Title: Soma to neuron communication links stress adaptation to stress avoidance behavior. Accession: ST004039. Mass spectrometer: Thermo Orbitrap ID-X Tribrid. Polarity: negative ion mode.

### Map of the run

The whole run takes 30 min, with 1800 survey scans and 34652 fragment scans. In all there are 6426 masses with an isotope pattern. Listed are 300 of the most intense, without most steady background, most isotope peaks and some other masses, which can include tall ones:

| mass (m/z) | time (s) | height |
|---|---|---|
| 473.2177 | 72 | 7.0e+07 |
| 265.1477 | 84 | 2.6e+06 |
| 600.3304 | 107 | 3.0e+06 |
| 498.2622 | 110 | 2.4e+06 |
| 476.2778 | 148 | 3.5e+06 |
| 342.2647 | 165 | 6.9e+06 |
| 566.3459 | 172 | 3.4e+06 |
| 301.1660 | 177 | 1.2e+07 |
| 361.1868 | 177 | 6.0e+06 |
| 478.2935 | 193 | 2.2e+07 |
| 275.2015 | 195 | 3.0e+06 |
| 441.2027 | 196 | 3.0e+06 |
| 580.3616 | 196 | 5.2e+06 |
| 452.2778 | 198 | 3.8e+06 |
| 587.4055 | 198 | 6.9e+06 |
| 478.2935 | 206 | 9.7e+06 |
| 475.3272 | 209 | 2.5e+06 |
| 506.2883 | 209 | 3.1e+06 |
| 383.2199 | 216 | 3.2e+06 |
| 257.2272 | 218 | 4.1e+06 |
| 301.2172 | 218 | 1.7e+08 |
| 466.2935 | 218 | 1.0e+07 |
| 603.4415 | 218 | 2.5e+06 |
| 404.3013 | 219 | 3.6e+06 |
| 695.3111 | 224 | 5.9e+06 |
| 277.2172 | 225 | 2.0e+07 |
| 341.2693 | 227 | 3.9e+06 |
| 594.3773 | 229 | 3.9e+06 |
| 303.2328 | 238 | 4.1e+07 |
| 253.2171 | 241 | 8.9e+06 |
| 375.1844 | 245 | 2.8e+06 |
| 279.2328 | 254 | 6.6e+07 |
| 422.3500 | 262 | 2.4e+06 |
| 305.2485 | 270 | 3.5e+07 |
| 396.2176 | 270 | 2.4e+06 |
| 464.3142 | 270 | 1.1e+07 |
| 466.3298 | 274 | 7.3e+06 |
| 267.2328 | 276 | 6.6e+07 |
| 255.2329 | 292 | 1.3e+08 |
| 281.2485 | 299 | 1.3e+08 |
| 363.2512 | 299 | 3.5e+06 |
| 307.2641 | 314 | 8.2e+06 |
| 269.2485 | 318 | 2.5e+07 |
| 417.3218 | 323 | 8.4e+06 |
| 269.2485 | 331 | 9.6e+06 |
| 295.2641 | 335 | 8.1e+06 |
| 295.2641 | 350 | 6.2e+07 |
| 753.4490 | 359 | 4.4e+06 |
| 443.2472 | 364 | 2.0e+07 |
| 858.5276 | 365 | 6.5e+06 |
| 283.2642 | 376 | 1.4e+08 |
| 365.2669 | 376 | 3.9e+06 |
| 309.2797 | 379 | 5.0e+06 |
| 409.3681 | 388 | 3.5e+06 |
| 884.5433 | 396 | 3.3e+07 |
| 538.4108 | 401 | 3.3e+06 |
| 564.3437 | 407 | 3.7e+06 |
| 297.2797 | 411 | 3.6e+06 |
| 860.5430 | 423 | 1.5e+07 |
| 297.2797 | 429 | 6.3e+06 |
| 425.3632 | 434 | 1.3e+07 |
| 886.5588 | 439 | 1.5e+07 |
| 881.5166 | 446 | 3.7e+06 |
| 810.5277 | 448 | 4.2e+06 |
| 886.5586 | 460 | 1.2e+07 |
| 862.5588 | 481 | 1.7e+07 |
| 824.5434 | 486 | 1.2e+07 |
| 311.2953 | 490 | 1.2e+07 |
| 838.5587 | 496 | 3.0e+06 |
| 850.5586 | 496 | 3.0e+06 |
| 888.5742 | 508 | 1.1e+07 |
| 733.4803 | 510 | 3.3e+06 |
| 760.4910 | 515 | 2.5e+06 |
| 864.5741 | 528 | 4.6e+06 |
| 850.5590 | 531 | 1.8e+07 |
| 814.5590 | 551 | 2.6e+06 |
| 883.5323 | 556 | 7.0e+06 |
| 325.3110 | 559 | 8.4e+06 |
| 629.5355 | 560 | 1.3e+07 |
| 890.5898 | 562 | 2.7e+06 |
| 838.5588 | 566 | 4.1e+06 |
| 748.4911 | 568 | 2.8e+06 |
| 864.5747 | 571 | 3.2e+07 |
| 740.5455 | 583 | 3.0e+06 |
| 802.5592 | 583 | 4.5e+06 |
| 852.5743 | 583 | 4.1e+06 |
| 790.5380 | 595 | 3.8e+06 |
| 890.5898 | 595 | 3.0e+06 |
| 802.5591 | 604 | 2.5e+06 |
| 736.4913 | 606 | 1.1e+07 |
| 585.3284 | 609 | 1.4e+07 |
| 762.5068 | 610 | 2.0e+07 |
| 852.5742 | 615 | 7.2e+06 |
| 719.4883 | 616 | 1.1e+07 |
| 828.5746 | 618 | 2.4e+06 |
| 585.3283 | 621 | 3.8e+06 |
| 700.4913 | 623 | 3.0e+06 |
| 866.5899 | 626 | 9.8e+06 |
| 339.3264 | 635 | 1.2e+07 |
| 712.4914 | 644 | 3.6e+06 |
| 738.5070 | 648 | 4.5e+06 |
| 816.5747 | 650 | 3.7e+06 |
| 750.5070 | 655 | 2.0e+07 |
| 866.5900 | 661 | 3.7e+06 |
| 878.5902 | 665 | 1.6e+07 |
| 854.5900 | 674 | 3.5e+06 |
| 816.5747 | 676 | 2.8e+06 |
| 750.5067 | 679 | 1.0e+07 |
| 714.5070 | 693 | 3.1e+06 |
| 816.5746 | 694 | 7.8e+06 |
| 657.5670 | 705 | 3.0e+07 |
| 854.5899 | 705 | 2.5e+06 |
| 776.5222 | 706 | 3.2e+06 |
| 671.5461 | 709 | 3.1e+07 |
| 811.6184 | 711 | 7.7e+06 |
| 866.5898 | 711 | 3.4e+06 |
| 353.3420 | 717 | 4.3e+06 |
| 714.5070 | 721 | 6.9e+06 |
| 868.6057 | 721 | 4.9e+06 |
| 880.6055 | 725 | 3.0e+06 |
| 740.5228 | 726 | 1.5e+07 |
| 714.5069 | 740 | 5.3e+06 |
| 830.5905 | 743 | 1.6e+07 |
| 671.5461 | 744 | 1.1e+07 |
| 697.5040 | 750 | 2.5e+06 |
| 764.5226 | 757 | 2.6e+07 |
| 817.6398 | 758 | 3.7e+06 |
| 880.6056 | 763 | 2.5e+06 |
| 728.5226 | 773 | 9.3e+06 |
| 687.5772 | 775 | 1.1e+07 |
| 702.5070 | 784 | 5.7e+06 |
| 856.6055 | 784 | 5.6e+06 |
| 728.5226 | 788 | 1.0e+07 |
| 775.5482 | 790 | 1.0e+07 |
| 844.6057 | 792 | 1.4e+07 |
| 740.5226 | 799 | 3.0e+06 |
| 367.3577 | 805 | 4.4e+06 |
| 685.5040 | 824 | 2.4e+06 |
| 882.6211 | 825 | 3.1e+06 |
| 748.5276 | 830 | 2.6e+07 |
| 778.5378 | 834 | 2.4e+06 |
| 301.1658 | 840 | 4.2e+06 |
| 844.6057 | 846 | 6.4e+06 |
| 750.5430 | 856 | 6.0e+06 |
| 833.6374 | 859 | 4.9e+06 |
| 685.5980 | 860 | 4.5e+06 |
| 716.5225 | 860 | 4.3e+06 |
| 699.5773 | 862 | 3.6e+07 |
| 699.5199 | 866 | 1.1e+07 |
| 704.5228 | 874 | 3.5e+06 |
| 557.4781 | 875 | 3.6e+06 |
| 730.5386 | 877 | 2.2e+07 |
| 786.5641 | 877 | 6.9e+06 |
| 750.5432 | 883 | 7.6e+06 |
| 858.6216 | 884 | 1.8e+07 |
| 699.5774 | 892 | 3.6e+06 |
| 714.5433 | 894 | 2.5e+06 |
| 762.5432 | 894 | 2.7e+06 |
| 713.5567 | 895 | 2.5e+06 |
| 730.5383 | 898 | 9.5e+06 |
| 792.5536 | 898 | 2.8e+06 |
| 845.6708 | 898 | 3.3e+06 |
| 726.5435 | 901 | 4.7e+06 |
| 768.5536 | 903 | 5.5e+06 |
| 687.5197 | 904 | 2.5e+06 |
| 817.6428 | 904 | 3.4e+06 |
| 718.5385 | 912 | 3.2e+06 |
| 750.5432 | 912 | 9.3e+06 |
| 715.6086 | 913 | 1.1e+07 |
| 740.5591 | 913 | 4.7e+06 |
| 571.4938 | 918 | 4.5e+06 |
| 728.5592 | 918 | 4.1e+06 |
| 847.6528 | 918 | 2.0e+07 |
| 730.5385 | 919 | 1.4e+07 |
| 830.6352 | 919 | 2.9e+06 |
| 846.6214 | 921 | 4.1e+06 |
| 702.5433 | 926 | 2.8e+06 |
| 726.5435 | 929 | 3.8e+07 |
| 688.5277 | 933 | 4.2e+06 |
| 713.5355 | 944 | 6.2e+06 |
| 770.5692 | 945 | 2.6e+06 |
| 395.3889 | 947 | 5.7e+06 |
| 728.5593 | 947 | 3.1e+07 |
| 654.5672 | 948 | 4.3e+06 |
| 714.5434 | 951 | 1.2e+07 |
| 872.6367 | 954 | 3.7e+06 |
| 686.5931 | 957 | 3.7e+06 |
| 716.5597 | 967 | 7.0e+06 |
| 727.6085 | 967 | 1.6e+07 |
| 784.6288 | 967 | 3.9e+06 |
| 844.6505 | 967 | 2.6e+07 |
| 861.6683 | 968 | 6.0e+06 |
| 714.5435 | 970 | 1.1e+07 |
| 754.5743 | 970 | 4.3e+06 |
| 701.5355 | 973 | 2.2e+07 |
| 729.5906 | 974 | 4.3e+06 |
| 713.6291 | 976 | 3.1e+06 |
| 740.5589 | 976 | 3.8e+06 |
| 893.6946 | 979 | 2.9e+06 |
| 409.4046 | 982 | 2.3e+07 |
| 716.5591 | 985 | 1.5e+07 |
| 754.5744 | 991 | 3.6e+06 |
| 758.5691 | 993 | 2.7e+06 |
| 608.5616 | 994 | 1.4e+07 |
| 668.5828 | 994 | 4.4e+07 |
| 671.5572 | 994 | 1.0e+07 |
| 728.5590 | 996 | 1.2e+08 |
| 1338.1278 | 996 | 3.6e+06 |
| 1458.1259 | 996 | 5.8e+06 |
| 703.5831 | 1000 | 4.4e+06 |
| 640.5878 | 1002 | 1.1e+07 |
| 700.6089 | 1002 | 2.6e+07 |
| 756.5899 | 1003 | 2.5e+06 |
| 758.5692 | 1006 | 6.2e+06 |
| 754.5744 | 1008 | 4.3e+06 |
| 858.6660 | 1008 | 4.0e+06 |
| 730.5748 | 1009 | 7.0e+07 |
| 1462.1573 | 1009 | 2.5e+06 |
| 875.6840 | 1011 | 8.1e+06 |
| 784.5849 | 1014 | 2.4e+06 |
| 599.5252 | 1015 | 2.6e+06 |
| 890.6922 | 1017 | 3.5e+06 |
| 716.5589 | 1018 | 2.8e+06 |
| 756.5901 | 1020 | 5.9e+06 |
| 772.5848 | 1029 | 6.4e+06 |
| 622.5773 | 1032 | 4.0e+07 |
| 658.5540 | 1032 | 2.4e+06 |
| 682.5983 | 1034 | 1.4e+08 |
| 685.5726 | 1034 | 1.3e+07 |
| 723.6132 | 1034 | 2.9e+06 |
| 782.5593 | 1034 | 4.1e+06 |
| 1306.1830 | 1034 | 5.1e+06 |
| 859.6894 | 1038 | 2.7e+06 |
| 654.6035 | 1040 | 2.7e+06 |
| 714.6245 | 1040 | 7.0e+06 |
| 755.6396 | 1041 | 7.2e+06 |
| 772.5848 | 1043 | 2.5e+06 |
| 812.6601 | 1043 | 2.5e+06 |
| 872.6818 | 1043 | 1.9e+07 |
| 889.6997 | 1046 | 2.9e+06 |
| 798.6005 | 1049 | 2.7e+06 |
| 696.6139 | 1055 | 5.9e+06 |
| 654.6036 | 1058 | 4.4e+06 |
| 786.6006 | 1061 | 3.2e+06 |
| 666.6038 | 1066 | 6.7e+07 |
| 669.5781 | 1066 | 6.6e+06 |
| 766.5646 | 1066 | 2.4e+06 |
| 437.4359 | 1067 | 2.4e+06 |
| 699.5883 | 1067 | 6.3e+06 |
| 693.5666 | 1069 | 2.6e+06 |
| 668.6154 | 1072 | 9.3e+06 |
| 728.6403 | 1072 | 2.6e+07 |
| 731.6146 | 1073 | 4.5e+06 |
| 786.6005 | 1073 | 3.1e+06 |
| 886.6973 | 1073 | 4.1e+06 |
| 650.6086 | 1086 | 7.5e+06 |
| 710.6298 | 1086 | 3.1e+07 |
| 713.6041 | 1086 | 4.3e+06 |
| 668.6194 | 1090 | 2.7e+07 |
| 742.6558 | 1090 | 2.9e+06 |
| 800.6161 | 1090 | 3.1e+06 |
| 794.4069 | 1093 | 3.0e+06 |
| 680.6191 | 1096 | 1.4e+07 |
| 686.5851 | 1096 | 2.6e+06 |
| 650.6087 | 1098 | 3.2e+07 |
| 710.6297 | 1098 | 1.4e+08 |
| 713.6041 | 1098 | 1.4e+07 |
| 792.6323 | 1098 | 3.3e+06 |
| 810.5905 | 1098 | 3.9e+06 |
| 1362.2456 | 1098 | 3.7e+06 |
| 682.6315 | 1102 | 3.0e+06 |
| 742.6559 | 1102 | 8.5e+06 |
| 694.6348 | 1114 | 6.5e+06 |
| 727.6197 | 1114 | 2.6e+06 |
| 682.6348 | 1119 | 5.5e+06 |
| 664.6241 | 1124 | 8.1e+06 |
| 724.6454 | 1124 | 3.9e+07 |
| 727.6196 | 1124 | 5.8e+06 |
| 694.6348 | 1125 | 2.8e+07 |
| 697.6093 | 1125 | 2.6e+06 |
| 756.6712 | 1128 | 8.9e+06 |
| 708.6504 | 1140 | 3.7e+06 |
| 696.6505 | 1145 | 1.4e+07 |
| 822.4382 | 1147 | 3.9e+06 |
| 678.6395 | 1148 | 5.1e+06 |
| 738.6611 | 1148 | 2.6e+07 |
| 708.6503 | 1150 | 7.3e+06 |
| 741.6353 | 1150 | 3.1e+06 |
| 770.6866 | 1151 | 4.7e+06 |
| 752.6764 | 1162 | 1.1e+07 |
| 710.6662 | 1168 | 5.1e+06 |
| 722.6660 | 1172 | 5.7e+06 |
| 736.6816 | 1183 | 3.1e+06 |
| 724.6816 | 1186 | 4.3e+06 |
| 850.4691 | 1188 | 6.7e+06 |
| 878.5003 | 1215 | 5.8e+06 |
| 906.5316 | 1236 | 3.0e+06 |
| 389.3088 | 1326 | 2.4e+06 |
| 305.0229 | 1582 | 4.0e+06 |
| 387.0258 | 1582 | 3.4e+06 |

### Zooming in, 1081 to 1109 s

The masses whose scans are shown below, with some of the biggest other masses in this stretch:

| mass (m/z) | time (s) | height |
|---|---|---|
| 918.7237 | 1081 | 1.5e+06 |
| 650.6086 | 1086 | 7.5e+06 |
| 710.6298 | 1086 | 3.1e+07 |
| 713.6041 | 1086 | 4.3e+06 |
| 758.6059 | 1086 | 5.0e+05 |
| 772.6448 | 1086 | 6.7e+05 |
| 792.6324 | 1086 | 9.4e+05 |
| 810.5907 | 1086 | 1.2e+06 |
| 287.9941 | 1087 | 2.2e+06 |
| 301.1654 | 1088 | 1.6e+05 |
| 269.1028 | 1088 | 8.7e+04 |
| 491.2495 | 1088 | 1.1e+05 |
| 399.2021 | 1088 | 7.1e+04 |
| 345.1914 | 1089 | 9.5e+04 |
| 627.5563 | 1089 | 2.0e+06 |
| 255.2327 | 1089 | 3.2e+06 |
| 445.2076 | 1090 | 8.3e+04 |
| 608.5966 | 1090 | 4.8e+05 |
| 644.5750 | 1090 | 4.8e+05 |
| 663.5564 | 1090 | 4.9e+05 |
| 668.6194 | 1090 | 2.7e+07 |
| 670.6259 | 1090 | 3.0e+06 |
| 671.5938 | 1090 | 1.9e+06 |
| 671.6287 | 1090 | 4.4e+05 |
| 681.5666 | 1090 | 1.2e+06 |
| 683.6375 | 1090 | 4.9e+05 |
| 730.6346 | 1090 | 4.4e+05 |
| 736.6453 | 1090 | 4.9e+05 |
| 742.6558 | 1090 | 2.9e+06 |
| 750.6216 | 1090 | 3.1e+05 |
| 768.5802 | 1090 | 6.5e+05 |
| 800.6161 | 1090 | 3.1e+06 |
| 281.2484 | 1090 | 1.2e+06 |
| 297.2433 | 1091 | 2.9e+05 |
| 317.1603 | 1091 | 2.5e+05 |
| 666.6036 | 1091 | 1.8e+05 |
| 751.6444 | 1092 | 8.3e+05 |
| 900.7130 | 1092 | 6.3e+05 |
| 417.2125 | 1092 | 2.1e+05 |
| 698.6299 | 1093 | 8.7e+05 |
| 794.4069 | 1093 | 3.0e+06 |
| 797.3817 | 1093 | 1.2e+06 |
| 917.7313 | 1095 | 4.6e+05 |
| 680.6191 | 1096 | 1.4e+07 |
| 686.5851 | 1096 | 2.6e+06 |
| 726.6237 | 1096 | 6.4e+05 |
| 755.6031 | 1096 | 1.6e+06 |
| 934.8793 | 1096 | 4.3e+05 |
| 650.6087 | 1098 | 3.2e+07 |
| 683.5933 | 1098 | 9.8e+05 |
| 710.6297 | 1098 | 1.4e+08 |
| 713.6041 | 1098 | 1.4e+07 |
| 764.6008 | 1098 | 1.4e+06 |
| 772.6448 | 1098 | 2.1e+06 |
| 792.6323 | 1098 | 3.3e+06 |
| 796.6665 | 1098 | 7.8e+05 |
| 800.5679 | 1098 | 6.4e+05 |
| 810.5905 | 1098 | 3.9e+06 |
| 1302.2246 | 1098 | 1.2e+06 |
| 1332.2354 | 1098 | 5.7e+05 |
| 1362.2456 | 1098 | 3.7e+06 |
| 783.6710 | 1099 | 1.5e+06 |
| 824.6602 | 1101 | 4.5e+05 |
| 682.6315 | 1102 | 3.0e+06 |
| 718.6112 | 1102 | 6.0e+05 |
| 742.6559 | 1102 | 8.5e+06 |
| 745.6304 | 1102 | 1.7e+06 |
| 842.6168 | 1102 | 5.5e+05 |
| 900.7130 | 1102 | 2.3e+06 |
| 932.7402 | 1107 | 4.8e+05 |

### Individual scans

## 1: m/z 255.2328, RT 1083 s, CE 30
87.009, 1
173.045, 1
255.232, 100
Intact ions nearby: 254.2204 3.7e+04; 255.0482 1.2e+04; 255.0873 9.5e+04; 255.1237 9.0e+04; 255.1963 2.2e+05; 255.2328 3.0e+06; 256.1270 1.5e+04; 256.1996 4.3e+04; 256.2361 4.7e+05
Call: Best ion formula, uncertain: C16H31O2-. This scan alone may not settle the call.

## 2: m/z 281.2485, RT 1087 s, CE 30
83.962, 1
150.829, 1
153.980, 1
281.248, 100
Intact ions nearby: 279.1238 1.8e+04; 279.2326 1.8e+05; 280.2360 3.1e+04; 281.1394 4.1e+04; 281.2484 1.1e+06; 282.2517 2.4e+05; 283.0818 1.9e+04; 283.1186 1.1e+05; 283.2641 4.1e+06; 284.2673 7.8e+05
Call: Best ion formula, uncertain: C18H33O2-. This scan alone may not settle the call.

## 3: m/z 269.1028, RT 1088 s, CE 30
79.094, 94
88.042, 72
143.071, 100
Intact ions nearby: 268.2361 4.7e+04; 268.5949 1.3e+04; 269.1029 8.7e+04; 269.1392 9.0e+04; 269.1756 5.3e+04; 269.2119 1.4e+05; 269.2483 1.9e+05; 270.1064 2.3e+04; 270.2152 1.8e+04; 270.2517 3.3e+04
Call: Best ion formula, uncertain: C13H17O6-. The spectrum may be mixed.

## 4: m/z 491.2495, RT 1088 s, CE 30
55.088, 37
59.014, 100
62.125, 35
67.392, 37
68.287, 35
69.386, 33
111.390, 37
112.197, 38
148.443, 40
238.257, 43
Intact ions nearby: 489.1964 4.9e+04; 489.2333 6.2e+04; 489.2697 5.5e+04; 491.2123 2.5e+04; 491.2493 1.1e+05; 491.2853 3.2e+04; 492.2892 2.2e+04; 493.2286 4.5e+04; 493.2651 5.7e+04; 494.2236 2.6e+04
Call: Best ion formula, uncertain: C23H39O11-. This ion alone may not settle the call. Some main peaks are unassigned, so the spectrum may be mixed.

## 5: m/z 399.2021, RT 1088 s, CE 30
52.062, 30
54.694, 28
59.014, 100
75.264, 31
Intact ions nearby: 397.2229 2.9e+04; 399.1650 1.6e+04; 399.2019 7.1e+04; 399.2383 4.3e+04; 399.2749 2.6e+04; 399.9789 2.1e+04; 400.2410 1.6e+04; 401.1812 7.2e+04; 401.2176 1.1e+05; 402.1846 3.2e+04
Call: Best ion formula, uncertain: C20H31O8-. This scan alone may not settle the call. The spectrum may be mixed.
Peaks:
  m/z 59.014 C2H3O2-

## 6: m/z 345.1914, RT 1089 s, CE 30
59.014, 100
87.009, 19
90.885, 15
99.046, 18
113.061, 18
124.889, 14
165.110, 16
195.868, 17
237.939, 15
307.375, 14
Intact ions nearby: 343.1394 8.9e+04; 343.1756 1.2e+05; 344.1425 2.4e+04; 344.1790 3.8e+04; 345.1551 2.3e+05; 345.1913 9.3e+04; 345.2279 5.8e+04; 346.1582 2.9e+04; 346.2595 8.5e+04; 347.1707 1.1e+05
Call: Ion formula C17H29O7-; adduct and structure open. This scan alone may not settle the call. The spectrum may be mixed.
Peaks:
  m/z 59.014 C2H3O2-
  m/z 87.009 C3H3O3-
  m/z 99.046 C5H7O2-
  m/z 113.061 C6H9O2-

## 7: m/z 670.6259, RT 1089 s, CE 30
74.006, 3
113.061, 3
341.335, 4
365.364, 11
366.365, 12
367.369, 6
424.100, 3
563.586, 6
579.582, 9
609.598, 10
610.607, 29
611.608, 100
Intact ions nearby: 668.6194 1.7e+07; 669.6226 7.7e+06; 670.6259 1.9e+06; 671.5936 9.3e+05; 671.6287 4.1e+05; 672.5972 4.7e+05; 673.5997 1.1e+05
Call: Reads as inorganic or metal-containing ion.

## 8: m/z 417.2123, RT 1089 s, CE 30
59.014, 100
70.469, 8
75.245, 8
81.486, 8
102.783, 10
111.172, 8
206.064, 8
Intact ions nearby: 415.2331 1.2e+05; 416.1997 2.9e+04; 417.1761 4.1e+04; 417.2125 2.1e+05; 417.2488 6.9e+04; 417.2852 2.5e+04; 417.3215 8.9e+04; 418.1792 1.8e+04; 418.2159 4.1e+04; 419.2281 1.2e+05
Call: Ion formula C20H33O9-; adduct and structure open. This scan alone may not settle the call. The spectrum may be mixed.
Peaks:
  m/z 59.014 C2H3O2-

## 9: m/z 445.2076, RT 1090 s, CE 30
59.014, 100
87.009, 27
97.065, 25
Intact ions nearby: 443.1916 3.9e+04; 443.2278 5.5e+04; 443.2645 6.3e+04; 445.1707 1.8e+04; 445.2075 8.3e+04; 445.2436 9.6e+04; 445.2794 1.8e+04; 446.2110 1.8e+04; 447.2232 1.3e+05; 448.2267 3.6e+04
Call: Best ion formula, uncertain: C21H33O10-. This scan alone may not settle the call. The spectrum may be mixed.
Peaks:
  m/z 59.014 C2H3O2-
  m/z 87.009 C3H3O3-
  m/z 97.065 C6H9O-

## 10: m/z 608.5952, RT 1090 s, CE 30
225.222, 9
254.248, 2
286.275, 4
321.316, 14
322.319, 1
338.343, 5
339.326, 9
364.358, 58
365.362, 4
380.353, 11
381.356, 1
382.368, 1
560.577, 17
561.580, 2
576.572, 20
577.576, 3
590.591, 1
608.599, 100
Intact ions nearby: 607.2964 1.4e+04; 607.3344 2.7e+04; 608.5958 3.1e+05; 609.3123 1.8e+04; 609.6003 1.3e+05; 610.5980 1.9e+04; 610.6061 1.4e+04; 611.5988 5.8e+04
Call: [M-H]- of Cer 39:0;O2, C39H79NO3.
Peaks:
  m/z 225.222 C15H29O-
  m/z 286.275 C17H36NO2-
  m/z 321.316 C22H41O-
  m/z 338.343 C22H44NO-
  m/z 339.326 C22H43O2-
  m/z 364.358 C24H46NO-
  m/z 380.353 C24H46NO2-
  m/z 560.577 C38H74NO- (CH4O2 lost)
  m/z 576.572 C38H74NO2- (CH4O lost)
  m/z 608.599 precursor

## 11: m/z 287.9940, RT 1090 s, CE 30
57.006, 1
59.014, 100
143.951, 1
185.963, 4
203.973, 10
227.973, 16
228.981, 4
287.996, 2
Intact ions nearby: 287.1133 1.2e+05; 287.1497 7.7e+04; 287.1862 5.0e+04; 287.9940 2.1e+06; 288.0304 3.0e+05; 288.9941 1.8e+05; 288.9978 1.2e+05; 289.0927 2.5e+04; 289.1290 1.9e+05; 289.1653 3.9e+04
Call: Mass differences fit C2H4O2 to 227.973. Tentative formulas, best first: C8H8N3O5P2-, score 0.55. If right, neutral C8H9N3O5P2, [M-H]-. If C8H8N3O5P2-: fragment formulas: 227.973 C6H4N3O3P2-, 203.973 C4H4N3O3P2-, 59.014 C2H3O2-.

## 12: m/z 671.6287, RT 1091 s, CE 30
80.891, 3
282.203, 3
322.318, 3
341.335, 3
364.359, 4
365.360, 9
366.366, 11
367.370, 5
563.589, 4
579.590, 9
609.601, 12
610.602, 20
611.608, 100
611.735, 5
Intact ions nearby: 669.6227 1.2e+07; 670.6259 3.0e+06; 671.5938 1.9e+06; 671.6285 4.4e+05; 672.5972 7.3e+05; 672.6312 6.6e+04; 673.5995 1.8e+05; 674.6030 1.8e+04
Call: Reads as inorganic or metal-containing ion. The spectrum may be mixed.

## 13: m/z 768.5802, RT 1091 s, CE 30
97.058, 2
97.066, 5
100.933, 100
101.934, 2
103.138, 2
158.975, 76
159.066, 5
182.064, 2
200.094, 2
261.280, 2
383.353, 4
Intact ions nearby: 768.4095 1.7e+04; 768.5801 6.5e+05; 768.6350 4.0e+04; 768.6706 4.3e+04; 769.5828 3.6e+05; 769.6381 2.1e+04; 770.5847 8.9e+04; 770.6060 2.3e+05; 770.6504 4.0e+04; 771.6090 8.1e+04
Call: No confident match or formula.

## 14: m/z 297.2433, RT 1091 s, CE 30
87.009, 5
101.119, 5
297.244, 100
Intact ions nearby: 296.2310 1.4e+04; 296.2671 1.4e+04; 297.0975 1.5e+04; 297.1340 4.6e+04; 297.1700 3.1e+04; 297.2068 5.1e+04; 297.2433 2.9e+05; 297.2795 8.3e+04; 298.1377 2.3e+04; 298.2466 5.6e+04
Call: Ion formula C18H33O3-; adduct and structure open. This scan alone may not settle the call.

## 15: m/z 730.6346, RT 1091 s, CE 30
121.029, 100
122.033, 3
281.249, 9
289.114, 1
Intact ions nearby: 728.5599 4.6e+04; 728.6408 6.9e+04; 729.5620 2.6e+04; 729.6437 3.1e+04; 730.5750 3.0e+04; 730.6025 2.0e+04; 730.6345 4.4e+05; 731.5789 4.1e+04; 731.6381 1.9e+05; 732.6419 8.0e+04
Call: Tentatively the lipid Cer 41:0;O4 (C41H83NO5, [M+CH3COO]-). The selected precursor is its M+2 isotope peak.

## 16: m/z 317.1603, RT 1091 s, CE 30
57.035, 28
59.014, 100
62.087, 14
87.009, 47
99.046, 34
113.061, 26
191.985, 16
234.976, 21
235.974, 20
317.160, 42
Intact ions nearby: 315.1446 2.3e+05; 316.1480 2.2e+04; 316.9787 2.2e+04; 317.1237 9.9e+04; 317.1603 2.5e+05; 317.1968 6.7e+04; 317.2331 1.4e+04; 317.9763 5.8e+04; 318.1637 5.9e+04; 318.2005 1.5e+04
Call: Best ion formula, uncertain: C15H25O7-.
Peaks:
  m/z 57.035 C3H5O-
  m/z 59.014 C2H3O2-
  m/z 87.009 C3H3O3-
  m/z 99.046 C5H7O2-
  m/z 113.061 C6H9O2-
  m/z 317.160 precursor

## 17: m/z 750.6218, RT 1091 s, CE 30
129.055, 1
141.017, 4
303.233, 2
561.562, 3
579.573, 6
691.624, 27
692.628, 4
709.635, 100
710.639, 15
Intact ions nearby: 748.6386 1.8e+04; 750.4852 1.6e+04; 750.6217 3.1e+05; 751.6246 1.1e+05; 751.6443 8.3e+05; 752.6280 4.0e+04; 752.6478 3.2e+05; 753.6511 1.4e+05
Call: Best ion formula, uncertain: C43H85NNaO7-. This ion alone may not settle the call. Some main peaks are unassigned, so the spectrum may be mixed.

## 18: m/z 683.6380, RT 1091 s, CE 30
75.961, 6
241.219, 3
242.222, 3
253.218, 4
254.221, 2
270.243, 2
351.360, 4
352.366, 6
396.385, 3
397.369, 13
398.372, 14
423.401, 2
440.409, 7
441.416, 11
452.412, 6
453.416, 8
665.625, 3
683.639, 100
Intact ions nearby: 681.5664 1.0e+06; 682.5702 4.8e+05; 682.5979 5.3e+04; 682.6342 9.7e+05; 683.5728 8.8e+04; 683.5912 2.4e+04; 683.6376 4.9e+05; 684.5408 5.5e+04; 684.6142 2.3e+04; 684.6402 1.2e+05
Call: Ion formula C42H84NO5-; adduct and structure open. The selected precursor is its M+1 isotope peak.

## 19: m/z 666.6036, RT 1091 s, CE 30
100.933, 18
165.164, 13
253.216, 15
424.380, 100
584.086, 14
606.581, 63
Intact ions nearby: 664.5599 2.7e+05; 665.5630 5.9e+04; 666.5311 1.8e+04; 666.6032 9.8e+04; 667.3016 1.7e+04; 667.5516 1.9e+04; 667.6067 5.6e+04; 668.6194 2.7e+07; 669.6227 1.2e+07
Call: Best ion formula, uncertain: C41H80NO5-.
Peaks:
  m/z 424.380 C26H50NO3-
  m/z 606.581 C39H76NO3- (C2H4O2 lost)

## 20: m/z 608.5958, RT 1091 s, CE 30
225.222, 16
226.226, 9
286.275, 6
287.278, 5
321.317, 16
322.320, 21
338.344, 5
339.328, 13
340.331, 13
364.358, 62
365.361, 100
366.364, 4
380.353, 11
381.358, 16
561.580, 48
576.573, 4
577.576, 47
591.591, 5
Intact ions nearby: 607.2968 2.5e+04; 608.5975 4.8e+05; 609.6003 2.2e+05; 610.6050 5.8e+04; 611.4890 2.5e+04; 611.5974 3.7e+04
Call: Ion formula C39H78NO3-; adduct and structure open. This scan alone may not settle the call.

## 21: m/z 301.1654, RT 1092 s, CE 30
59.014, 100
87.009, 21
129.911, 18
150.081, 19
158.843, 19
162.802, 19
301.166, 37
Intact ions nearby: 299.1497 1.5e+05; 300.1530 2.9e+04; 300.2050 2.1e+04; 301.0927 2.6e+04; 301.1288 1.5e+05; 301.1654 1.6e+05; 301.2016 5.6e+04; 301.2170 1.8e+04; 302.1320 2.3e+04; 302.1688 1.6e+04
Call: Best ion formula, uncertain: C15H25O6-. The spectrum may be mixed.
Peaks:
  m/z 59.014 C2H3O2-
  m/z 87.009 C3H3O3-
  m/z 301.166 precursor

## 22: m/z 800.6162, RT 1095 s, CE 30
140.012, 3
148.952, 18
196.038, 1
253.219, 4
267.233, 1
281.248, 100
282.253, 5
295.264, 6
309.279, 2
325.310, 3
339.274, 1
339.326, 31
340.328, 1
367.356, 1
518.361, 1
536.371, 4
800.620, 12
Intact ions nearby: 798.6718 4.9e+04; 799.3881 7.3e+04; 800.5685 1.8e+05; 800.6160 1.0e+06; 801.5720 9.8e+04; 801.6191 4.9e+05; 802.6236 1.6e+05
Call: PE 18:1_22:0, C45H88NO8P, [M-H]-; phosphatidylethanolamine by its class-specific fragments.
Peaks:
  m/z 148.952 C2NO5P-•
  m/z 281.248 C18H33O2-
  m/z 295.264 C19H35O2-
  m/z 339.326 C22H43O2-
  m/z 536.371 C27H55NO7P-
  m/z 800.620 precursor

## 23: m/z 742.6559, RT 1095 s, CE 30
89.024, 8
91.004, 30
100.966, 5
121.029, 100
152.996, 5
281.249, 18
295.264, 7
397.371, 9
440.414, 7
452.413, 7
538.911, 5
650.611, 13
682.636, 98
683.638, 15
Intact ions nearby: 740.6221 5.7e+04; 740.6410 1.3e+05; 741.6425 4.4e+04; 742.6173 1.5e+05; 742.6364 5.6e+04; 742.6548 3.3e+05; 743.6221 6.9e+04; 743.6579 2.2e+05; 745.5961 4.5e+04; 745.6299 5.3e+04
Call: [M+CH3COO]- of Cer 42:0;O4, C42H85NO5.
Peaks:
  m/z 89.024 C3H5O3-
  m/z 91.004 C2H3O4-
  m/z 121.029 C7H5O2-
  m/z 281.249 C18H33O2-
  m/z 295.264 C19H35O2-
  m/z 682.636 C42H84NO5- (C2H4O2 lost)

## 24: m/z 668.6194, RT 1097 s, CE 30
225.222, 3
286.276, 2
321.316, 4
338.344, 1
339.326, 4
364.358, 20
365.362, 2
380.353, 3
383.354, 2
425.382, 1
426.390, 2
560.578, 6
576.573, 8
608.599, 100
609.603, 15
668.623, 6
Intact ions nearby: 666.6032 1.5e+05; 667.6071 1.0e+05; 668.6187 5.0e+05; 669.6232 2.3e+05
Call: [M+CH3COO]- of Cer 39:0;O2, C39H79NO3.
Peaks:
  m/z 321.316 C22H41O-
  m/z 364.358 C24H46NO-
  m/z 560.578 C38H74NO-
  m/z 576.573 C38H74NO2- (C3H8O3 lost)
  m/z 608.599 C39H78NO3- (C2H4O2 lost)
  m/z 668.623 precursor

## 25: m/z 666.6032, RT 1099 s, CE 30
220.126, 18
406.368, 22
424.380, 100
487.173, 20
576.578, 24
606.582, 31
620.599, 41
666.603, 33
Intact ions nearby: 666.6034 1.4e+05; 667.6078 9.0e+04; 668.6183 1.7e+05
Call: Ion formula C41H80NO5-; adduct and structure open.
Peaks:
  m/z 406.368 C26H48NO2-
  m/z 424.380 C26H50NO3-
  m/z 606.582 C39H76NO3- (C2H4O2 lost)
  m/z 620.599 C40H78NO3- (CH2O2 lost)
  m/z 666.603 precursor

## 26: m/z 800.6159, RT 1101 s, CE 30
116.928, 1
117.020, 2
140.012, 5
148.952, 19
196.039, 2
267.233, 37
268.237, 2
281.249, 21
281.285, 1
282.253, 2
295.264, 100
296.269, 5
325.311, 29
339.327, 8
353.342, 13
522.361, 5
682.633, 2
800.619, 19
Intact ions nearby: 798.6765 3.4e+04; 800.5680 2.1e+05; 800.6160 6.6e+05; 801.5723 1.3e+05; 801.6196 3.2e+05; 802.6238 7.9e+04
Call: phosphatidylethanolamine; PE 40:1; C45H88NO8P; [M-H]-.
Peaks:
  m/z 140.012 C2H7NO4P-
  m/z 148.952 C2NO5P-•
  m/z 267.233 C17H31O2-
  m/z 281.249 C18H33O2-
  m/z 295.264 C19H35O2-
  m/z 325.311 C21H41O2-
  m/z 339.327 C22H43O2-
  m/z 353.342 C23H45O2-
  m/z 800.619 precursor

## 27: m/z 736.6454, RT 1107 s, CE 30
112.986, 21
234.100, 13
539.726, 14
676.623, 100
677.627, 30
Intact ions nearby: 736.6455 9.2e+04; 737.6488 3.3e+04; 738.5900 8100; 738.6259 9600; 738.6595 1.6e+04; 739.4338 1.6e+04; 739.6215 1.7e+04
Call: Tentatively the lipid Cer 43:2;O3 (C43H83NO4, [M+CH3COO]-).
Peaks:
  m/z 676.623 C43H82NO4- (C2H4O2 lost)

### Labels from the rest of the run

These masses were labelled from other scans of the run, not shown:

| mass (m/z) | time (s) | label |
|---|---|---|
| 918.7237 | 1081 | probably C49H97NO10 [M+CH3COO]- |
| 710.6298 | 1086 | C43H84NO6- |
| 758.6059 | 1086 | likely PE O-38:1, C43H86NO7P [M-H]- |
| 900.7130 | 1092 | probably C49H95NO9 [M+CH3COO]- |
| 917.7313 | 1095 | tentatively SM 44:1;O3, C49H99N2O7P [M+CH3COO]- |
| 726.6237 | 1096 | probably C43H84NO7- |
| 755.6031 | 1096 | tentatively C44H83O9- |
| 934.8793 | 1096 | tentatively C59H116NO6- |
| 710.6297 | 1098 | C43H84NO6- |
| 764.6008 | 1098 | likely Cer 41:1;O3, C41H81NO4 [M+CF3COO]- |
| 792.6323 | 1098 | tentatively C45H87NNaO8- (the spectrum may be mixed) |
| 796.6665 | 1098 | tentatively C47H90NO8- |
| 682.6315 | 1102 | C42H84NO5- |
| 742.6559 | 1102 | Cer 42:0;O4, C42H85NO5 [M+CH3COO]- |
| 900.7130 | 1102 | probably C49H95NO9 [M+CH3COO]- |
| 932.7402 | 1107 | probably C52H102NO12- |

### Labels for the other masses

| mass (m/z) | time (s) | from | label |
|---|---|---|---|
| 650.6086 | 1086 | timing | probably [M-H]- of the molecule that gives 710.6298 (C41H81NO4) |
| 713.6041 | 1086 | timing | probably [M+NO3]- of the molecule that gives 710.6298 (C41H81NO4) |
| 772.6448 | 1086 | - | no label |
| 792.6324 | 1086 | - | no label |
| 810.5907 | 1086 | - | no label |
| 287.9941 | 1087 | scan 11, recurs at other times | no label (perhaps background, or a peak's tail) |
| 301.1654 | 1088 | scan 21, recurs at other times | tentatively C15H25O6- (the spectrum may be mixed) (perhaps background, or a peak's tail) |
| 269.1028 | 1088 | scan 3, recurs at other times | tentatively C13H17O6- (the spectrum may be mixed) (perhaps background, or a peak's tail) |
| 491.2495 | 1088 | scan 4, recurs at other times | tentatively C23H39O11- (the spectrum may be mixed) (perhaps background, or a peak's tail) |
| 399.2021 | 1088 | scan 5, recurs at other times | tentatively C20H31O8- (the spectrum may be mixed) (perhaps background, or a peak's tail) |
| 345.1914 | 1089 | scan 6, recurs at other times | probably C17H29O7- (the spectrum may be mixed) (perhaps background, or a peak's tail) |
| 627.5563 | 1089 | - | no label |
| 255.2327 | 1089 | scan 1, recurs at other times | tentatively C16H31O2- (perhaps background, or a peak's tail) |
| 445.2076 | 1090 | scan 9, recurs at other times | tentatively C21H33O10- (the spectrum may be mixed) (perhaps background, or a peak's tail) |
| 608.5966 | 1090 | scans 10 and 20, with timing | probably [M-H]- of the molecule that gives 668.6194 (Cer 39:0;O2) |
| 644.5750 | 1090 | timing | probably [M+Cl]- of the molecule that gives 668.6194 (Cer 39:0;O2) |
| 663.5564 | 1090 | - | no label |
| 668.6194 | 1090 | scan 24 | Cer 39:0;O2, C39H79NO3 [M+CH3COO]- |
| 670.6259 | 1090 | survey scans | probably an isotope peak of 668.6194 |
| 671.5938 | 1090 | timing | probably [M+NO3]- of the molecule that gives 668.6194 (Cer 39:0;O2) |
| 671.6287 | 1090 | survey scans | probably an isotope peak of 668.6194 |
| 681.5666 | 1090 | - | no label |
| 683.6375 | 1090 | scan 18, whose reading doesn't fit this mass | no label |
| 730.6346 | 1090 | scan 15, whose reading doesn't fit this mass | no label |
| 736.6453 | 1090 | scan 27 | tentatively Cer 43:2;O3, C43H83NO4 [M+CH3COO]- |
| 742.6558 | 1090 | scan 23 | Cer 42:0;O4, C42H85NO5 [M+CH3COO]- |
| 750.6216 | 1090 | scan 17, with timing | probably [M-H+HCOONa]- of the molecule that gives 742.6558 (Cer 42:0;O4) |
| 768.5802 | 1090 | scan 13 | no label |
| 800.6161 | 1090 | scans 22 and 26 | PE 18:1_22:0, C45H88NO8P [M-H]- |
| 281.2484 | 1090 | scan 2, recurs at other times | tentatively C18H33O2- (perhaps background, or a peak's tail) |
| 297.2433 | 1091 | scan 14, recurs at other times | probably C18H33O3- (perhaps background, or a peak's tail) |
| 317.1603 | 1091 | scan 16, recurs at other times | tentatively C15H25O7- (perhaps background, or a peak's tail) |
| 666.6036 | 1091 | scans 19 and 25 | tentatively C41H80NO5- |
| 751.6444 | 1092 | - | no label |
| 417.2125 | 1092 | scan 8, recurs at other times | probably C20H33O9- (the spectrum may be mixed) (perhaps background, or a peak's tail) |
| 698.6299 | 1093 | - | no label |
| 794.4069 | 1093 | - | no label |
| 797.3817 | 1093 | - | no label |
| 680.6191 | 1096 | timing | probably [M-H]- of the molecule that gives 726.6237 (C42H83NO5) |
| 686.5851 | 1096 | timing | probably [M+Cl]- of the molecule that gives 764.6008 (likely Cer 41:1;O3) |
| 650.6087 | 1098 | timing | probably [M-H]- of the molecule that gives 764.6008 (likely Cer 41:1;O3) |
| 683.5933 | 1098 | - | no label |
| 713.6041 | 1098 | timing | probably [M+NO3]- of the molecule that gives 764.6008 (likely Cer 41:1;O3) |
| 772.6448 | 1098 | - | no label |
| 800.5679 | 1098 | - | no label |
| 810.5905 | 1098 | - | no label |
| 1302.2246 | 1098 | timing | probably [2M-H]- of the molecule that gives 764.6008 (likely Cer 41:1;O3) |
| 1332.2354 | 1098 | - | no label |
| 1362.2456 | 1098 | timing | probably [2M-H]- of the molecule that gives 726.6237 (C42H83NO5) |
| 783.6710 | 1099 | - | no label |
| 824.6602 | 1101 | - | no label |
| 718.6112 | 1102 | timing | probably [M+Cl]- of the molecule that gives 742.6559 (Cer 42:0;O4) |
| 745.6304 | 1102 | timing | probably [M+NO3]- of the molecule that gives 742.6559 (Cer 42:0;O4) |
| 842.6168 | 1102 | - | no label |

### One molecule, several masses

- At 1086 s, 3 masses probably come from one molecule, C41H81NO4: 710.6298 [M+CH3COO]-, 650.6086 [M-H]- and 713.6041 [M+NO3]-.
- At 1090 s, 4 masses probably come from one molecule, Cer 39:0;O2 (C39H79NO3): 668.6194 [M+CH3COO]-, 608.5966 [M-H]-, 644.5750 [M+Cl]- and 671.5938 [M+NO3]-.
- At 1090 s, 2 masses probably come from one molecule, Cer 42:0;O4 (C42H85NO5): 742.6558 [M+CH3COO]- and 750.6216 [M-H+HCOONa]-.
- At 1096 s, 3 masses probably come from one molecule, C42H83NO5: 726.6237 [M+HCOO]-, 680.6191 [M-H]- and 1362.2456 [2M-H]-.
- At 1098 s, 5 masses probably come from one molecule, likely Cer 41:1;O3 (C41H81NO4): 764.6008 [M+CF3COO]-, 650.6087 [M-H]-, 686.5851 [M+Cl]-, 713.6041 [M+NO3]- and 1302.2246 [2M-H]-.
- At 1102 s, 3 masses probably come from one molecule, Cer 42:0;O4 (C42H85NO5): 742.6559 [M+CH3COO]-, 718.6112 [M+Cl]- and 745.6304 [M+NO3]-.